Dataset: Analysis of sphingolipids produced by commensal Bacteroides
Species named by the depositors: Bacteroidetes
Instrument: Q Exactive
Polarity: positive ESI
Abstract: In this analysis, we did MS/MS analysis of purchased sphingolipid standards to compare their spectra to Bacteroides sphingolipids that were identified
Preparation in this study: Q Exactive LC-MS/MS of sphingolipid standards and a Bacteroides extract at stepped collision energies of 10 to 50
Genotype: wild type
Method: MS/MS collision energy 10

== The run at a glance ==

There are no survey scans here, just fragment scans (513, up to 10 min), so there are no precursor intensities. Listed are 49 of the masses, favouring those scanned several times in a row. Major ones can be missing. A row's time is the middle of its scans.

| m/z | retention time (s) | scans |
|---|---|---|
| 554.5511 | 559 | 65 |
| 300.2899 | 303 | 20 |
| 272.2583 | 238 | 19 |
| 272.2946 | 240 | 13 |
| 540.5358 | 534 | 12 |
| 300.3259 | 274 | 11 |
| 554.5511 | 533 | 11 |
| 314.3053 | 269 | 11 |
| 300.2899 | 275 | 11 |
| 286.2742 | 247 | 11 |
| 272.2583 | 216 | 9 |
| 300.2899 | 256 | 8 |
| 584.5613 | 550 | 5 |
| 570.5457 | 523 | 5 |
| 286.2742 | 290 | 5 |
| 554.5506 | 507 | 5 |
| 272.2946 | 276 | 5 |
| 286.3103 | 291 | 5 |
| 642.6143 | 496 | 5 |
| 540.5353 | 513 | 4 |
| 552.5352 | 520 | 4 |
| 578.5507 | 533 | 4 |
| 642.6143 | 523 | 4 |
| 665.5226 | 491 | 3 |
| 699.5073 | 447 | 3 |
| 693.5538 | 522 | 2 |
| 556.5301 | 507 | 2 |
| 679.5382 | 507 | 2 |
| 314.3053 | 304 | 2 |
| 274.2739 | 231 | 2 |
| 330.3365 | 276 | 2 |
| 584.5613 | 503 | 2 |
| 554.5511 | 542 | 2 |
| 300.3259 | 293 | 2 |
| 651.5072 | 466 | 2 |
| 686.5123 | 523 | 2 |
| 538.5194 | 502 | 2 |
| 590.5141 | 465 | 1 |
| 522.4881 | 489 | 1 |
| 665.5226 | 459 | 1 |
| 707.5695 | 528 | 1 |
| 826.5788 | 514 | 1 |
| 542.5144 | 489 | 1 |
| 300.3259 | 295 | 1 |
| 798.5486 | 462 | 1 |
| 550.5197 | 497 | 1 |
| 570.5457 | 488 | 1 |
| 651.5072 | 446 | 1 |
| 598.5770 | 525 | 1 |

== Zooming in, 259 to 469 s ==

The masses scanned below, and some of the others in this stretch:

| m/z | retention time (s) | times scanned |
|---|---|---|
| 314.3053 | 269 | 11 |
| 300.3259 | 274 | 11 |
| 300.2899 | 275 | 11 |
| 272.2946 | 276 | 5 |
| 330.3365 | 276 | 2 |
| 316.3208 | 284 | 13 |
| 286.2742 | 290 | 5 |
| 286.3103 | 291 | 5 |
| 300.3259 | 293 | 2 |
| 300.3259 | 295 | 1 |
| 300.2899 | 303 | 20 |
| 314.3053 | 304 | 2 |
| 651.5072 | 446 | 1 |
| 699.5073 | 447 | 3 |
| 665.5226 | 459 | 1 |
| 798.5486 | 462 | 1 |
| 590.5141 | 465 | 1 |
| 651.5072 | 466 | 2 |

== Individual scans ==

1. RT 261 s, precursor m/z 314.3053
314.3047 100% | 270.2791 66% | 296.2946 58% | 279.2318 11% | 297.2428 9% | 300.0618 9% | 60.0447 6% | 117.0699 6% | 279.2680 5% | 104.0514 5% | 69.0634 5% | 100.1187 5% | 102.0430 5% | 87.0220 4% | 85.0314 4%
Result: Ion formula C19H40NO2+; adduct and structure open.
Peaks:
  60.0447: C2H6NO+
  270.2791: C17H36NO+
  279.2680: C19H35O+
  296.2946: C19H38NO+
  314.3047: C19H40NO2+ (precursor)
Candidates for C19H39NO2 [M+H]+, with the chance of each:
  3-amino-2-hydroxynonadecan-4-one, CCCCCCCCCCCCCCCC(=O)C(N)C(C)O 0.18
  something else 0.82

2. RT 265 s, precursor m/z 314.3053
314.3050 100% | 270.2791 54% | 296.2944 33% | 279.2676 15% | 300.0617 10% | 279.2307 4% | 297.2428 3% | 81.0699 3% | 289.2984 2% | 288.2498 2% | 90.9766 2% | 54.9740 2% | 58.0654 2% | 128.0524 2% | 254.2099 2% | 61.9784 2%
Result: Ion formula C19H40NO2+; adduct and structure open.
Peaks:
  81.0699: C6H9+
  270.2791: C17H36NO+
  279.2676: C19H35O+
  296.2944: C19H38NO+
  314.3050: C19H40NO2+ (precursor)
Candidates for C19H39NO2 [M+H]+, with the chance of each:
  3-amino-2-hydroxynonadecan-4-one, CCCCCCCCCCCCCCCC(=O)C(N)C(C)O 0.19
  something else 0.81

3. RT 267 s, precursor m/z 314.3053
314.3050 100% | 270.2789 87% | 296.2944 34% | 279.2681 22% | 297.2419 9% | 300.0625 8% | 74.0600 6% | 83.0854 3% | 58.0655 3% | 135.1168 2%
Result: Ion formula C19H40NO2+; adduct and structure open.
Peaks:
  74.0600: C3H8NO+
  270.2789: C17H36NO+
  279.2681: C19H35O+
  296.2944: C19H38NO+
  314.3050: C19H40NO2+ (precursor)
Candidates for C19H39NO2 [M+H]+, with the chance of each:
  3-amino-2-hydroxynonadecan-4-one, CCCCCCCCCCCCCCCC(=O)C(N)C(C)O 0.19
  something else 0.81

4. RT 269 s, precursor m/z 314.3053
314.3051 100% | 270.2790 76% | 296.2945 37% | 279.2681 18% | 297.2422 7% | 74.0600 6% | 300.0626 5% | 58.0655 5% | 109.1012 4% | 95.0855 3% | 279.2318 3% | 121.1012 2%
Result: Ion formula C19H40NO2+; adduct and structure open.
Peaks:
  58.0655: C3H8N+
  74.0600: C3H8NO+
  95.0855: C7H11+
  109.1012: C8H13+
  270.2790: C17H36NO+
  279.2681: C19H35O+
  296.2945: C19H38NO+
  314.3051: C19H40NO2+ (precursor)
Candidates for C19H39NO2 [M+H]+, with the chance of each:
  3-amino-2-hydroxynonadecan-4-one, CCCCCCCCCCCCCCCC(=O)C(N)C(C)O 0.19
  something else 0.81

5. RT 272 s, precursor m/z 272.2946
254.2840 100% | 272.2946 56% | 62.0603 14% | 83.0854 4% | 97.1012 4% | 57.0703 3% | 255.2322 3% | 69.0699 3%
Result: Ion C17H38NO+, likely [M+H]+ of C17H37NO; structure open.
Peaks:
  62.0603: C2H8NO+
  254.2840: C17H36N+
  272.2946: C17H38NO+ (precursor)
Candidates for C17H37NO [M+H]+, with the chance of each:
  CCCCCCCCCCCCCC(C)NCCO (in silico) 0.10
  1-(pentadecan-2-ylamino)ethanol, CCCCCCCCCCCCCC(C)NC(C)O 0.03
  something else 0.87

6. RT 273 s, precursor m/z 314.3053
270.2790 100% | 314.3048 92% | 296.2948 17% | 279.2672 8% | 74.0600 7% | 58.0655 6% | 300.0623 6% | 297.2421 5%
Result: Ion formula C19H40NO2+; adduct and structure open.
Peaks:
  58.0655: C3H8N+
  74.0600: C3H8NO+
  270.2790: C17H36NO+
  279.2672: C19H35O+
  296.2948: C19H38NO+
  314.3048: C19H40NO2+ (precursor)
Candidates for C19H39NO2 [M+H]+, with the chance of each:
  3-amino-2-hydroxynonadecan-4-one, CCCCCCCCCCCCCCCC(=O)C(N)C(C)O 0.19
  something else 0.81

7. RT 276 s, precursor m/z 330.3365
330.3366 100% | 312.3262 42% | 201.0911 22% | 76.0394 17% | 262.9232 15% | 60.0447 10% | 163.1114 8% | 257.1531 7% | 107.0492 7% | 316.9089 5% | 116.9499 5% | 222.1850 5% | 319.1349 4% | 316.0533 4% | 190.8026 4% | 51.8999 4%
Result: Best ion formula, uncertain: C20H44NO2+.

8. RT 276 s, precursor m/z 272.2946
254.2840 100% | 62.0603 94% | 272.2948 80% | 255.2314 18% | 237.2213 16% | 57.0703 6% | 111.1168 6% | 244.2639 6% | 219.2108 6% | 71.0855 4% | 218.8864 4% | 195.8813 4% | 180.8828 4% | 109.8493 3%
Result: Ion C17H38NO+, likely [M+H]+ of C17H37NO; structure open.
Peaks:
  57.0703: C4H9+
  62.0603: C2H8NO+
  71.0855: C5H11+
  111.1168: C8H15+
  244.2639: C15H34NO+
  254.2840: C17H36N+
  272.2948: C17H38NO+ (precursor)
Candidates for C17H37NO [M+H]+, with the chance of each:
  CCCCCCCCCCCCCC(C)NCCO (in silico) 0.10
  1-(pentadecan-2-ylamino)ethanol, CCCCCCCCCCCCCC(C)NC(C)O 0.03
  something else 0.87

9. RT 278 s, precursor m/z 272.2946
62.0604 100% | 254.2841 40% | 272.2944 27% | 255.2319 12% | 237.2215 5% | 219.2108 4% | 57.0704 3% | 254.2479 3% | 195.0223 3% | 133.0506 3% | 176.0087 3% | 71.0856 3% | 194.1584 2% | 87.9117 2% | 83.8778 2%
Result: Ion C17H38NO+, likely [M+H]+ of C17H37NO; structure open.
Peaks:
  62.0604: C2H8NO+
  254.2841: C17H36N+
  272.2944: C17H38NO+ (precursor)
Candidates for C17H37NO [M+H]+, with the chance of each:
  CCCCCCCCCCCCCC(C)NCCO (in silico) 0.10
  1-(pentadecan-2-ylamino)ethanol, CCCCCCCCCCCCCC(C)NC(C)O 0.03
  something else 0.87

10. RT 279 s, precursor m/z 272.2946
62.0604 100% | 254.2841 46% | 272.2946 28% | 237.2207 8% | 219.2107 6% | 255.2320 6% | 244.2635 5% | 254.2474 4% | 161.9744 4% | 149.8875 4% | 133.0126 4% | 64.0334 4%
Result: Ion C17H38NO+, likely [M+H]+ of C17H37NO; structure open.
Peaks:
  62.0604: C2H8NO+
  244.2635: C15H34NO+
  254.2841: C17H36N+
  272.2946: C17H38NO+ (precursor)
Candidates for C17H37NO [M+H]+, with the chance of each:
  CCCCCCCCCCCCCC(C)NCCO (in silico) 0.10
  1-(pentadecan-2-ylamino)ethanol, CCCCCCCCCCCCCC(C)NC(C)O 0.03
  something else 0.87

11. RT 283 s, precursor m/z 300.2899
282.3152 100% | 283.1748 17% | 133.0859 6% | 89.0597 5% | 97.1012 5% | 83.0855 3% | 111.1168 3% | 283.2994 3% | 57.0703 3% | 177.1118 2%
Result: Ion formula C18H38NO2+; adduct and structure open. A better scan would help confirm this.

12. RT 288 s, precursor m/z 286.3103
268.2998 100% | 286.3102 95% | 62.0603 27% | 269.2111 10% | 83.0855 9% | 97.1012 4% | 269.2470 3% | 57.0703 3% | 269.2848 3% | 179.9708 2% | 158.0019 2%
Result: Ion C18H40NO+, likely [M+H]+ of C18H39NO; structure open.
Peaks:
  62.0603: C2H8NO+
  83.0855: C6H11+
  97.1012: C7H13+
  268.2998: C18H38N+
  286.3102: C18H40NO+ (precursor)

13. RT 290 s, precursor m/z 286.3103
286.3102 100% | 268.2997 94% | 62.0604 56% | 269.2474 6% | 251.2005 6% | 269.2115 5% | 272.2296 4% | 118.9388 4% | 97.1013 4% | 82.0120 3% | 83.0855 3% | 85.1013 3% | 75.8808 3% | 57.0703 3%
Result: Ion C18H40NO+, likely [M+H]+ of C18H39NO; structure open.
Peaks:
  62.0604: C2H8NO+
  268.2997: C18H38N+
  286.3102: C18H40NO+ (precursor)

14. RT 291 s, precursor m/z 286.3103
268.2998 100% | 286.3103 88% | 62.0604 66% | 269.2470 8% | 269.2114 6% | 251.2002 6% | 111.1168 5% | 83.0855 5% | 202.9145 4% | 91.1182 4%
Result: Ion C18H40NO+, likely [M+H]+ of C18H39NO; structure open.
Peaks:
  62.0604: C2H8NO+
  83.0855: C6H11+
  111.1168: C8H15+
  268.2998: C18H38N+
  286.3103: C18H40NO+ (precursor)

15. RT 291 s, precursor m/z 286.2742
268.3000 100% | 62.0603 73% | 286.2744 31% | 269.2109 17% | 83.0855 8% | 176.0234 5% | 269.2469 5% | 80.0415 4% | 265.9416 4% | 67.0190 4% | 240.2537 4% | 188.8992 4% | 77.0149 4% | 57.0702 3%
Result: Fragments are those of a N-acylethanolamine. Mass fits NAE 15:0, C17H35NO2, as [M+H]+.
Peaks:
  62.0603: C2H8NO+
  83.0855: C6H11+
  269.2469: C17H33O2+
  286.2744: C17H36NO2+ (precursor)

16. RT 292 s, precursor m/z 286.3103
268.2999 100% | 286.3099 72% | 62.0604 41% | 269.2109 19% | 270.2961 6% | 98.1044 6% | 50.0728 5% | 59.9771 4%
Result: Ion formula C18H40NO+; adduct and structure open.
Peaks:
  62.0604: C2H8NO+
  268.2999: C18H38N+
  286.3099: C18H40NO+ (precursor)

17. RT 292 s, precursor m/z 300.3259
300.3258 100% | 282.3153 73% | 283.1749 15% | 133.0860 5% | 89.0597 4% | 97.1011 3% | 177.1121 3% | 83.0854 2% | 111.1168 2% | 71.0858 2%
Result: Best ion formula, uncertain: C19H42NO+.
Peaks:
  97.1011: C7H13+
  282.3153: C19H40N+
  300.3258: C19H42NO+ (precursor)
Candidates for C19H41NO [M+H]+, with the chance of each:
  1-aminononadecan-2-ol, CCCCCCCCCCCCCCCCCC(O)CN 0.12
  something else 0.88

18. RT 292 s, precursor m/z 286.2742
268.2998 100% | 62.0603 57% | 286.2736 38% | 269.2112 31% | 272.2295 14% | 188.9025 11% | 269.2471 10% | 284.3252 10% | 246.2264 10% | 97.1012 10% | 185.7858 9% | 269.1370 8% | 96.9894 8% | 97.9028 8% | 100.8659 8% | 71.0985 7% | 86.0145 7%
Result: [M+H]+ of NAE 15:0, C17H35NO2 (rule-based lipid annotation).
Peaks:
  62.0603: C2H8NO+
  97.1012: C7H13+
  269.2471: C17H33O2+
  286.2736: C17H36NO2+ (precursor)

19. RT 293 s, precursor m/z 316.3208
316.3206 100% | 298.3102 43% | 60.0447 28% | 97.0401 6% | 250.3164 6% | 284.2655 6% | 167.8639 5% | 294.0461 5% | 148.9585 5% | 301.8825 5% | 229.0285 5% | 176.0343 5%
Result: Ion formula C19H42NO2+; adduct and structure open.
Peaks:
  60.0447: C2H6NO+
  298.3102: C19H40NO+
  316.3206: C19H42NO2+ (precursor)

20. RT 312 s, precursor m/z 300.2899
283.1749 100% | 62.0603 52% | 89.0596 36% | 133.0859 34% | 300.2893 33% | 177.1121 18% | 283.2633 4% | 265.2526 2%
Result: Lipid: NAE 16:0 (C18H37NO2, [M+H]+). Branching and the place of the chain on the backbone are not determined.
Peaks:
  62.0603: C2H8NO+
  300.2893: C18H38NO2+ (precursor)

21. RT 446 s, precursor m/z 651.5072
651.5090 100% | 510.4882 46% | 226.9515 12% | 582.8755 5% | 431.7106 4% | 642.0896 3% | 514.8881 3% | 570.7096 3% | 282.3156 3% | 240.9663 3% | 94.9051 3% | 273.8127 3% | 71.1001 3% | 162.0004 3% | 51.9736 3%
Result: A weak lead: PE-Cer 32:0;O3, C34H71N2O7P, [M+H]+.
Peaks:
  282.3156: C19H40N+
  510.4882: C32H64NO3+
  651.5090: C34H72N2O7P+ (precursor)

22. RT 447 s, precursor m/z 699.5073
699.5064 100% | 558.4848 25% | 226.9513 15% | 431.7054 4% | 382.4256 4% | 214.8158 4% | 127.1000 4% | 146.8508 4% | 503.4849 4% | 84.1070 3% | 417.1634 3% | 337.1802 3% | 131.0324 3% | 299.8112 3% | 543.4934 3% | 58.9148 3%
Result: Ion formula C38H72N2O7P+; adduct and structure open. A better scan would help confirm this.

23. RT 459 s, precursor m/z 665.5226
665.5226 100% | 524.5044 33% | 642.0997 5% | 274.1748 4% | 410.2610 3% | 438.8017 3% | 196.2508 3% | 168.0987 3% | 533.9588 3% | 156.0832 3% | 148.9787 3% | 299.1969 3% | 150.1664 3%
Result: A weak lead: PE-Cer 33:0;O3, C35H73N2O7P, [M+H]+.
Peaks:
  299.1969: C15H27N2O4+
  524.5044: C33H66NO3+
  665.5226: C35H74N2O7P+ (precursor)

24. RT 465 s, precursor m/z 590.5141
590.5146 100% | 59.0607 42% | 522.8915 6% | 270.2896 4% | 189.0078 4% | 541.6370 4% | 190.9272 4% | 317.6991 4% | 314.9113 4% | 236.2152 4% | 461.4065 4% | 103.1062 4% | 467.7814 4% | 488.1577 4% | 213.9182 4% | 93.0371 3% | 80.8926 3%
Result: Best ion formula, uncertain: C37H68NO4+. A better scan would help confirm this.

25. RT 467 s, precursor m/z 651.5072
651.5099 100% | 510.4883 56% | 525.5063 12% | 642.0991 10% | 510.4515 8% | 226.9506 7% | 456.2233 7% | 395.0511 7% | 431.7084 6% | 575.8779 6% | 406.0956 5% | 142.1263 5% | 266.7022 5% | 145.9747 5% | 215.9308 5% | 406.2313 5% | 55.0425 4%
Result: A weak lead: PE-Cer 32:0;O3, C34H71N2O7P, [M+H]+.
Peaks:
  510.4515: C31H60NO4+
  510.4883: C32H64NO3+
  651.5099: C34H72N2O7P+ (precursor)

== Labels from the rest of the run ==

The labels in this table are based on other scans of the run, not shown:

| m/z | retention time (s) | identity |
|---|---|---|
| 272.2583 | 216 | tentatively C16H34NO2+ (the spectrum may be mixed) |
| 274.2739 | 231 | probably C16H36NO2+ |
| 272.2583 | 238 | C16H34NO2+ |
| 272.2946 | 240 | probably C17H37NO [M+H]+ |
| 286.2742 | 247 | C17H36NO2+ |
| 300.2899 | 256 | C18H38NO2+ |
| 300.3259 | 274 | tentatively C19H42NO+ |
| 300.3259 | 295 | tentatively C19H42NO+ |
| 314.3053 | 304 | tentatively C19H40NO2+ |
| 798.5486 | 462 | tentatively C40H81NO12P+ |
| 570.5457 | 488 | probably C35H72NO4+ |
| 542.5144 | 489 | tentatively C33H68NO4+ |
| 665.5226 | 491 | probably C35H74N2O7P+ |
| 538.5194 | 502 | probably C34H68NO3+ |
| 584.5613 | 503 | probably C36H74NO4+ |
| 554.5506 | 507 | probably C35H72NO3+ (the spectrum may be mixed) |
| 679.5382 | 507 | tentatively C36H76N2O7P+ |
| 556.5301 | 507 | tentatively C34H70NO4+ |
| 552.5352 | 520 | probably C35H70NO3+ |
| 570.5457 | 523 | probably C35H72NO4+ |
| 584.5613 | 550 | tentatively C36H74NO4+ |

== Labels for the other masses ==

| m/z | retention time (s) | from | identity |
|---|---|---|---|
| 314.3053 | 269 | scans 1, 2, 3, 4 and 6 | C19H40NO2+ |
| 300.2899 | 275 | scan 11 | probably C18H38NO2+ |
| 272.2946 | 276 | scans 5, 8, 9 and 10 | probably C17H37NO [M+H]+ |
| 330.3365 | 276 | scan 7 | tentatively C20H44NO2+ |
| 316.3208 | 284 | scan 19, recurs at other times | C19H42NO2+ (perhaps background, or a peak's tail) |
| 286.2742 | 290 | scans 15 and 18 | NAE 15:0, C17H35NO2 [M+H]+ |
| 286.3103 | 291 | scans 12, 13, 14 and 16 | probably C18H39NO [M+H]+ |
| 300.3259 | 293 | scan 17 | tentatively C19H42NO+ |
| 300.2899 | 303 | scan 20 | NAE 16:0, C18H37NO2 [M+H]+ |
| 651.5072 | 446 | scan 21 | tentatively PE-Cer 32:0;O3, C34H71N2O7P [M+H]+ |
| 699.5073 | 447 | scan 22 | probably C38H72N2O7P+ |
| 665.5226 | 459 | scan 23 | tentatively PE-Cer 33:0;O3, C35H73N2O7P [M+H]+ |
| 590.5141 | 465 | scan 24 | tentatively C37H68NO4+ |
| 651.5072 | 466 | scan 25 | tentatively PE-Cer 32:0;O3, C34H71N2O7P [M+H]+ |
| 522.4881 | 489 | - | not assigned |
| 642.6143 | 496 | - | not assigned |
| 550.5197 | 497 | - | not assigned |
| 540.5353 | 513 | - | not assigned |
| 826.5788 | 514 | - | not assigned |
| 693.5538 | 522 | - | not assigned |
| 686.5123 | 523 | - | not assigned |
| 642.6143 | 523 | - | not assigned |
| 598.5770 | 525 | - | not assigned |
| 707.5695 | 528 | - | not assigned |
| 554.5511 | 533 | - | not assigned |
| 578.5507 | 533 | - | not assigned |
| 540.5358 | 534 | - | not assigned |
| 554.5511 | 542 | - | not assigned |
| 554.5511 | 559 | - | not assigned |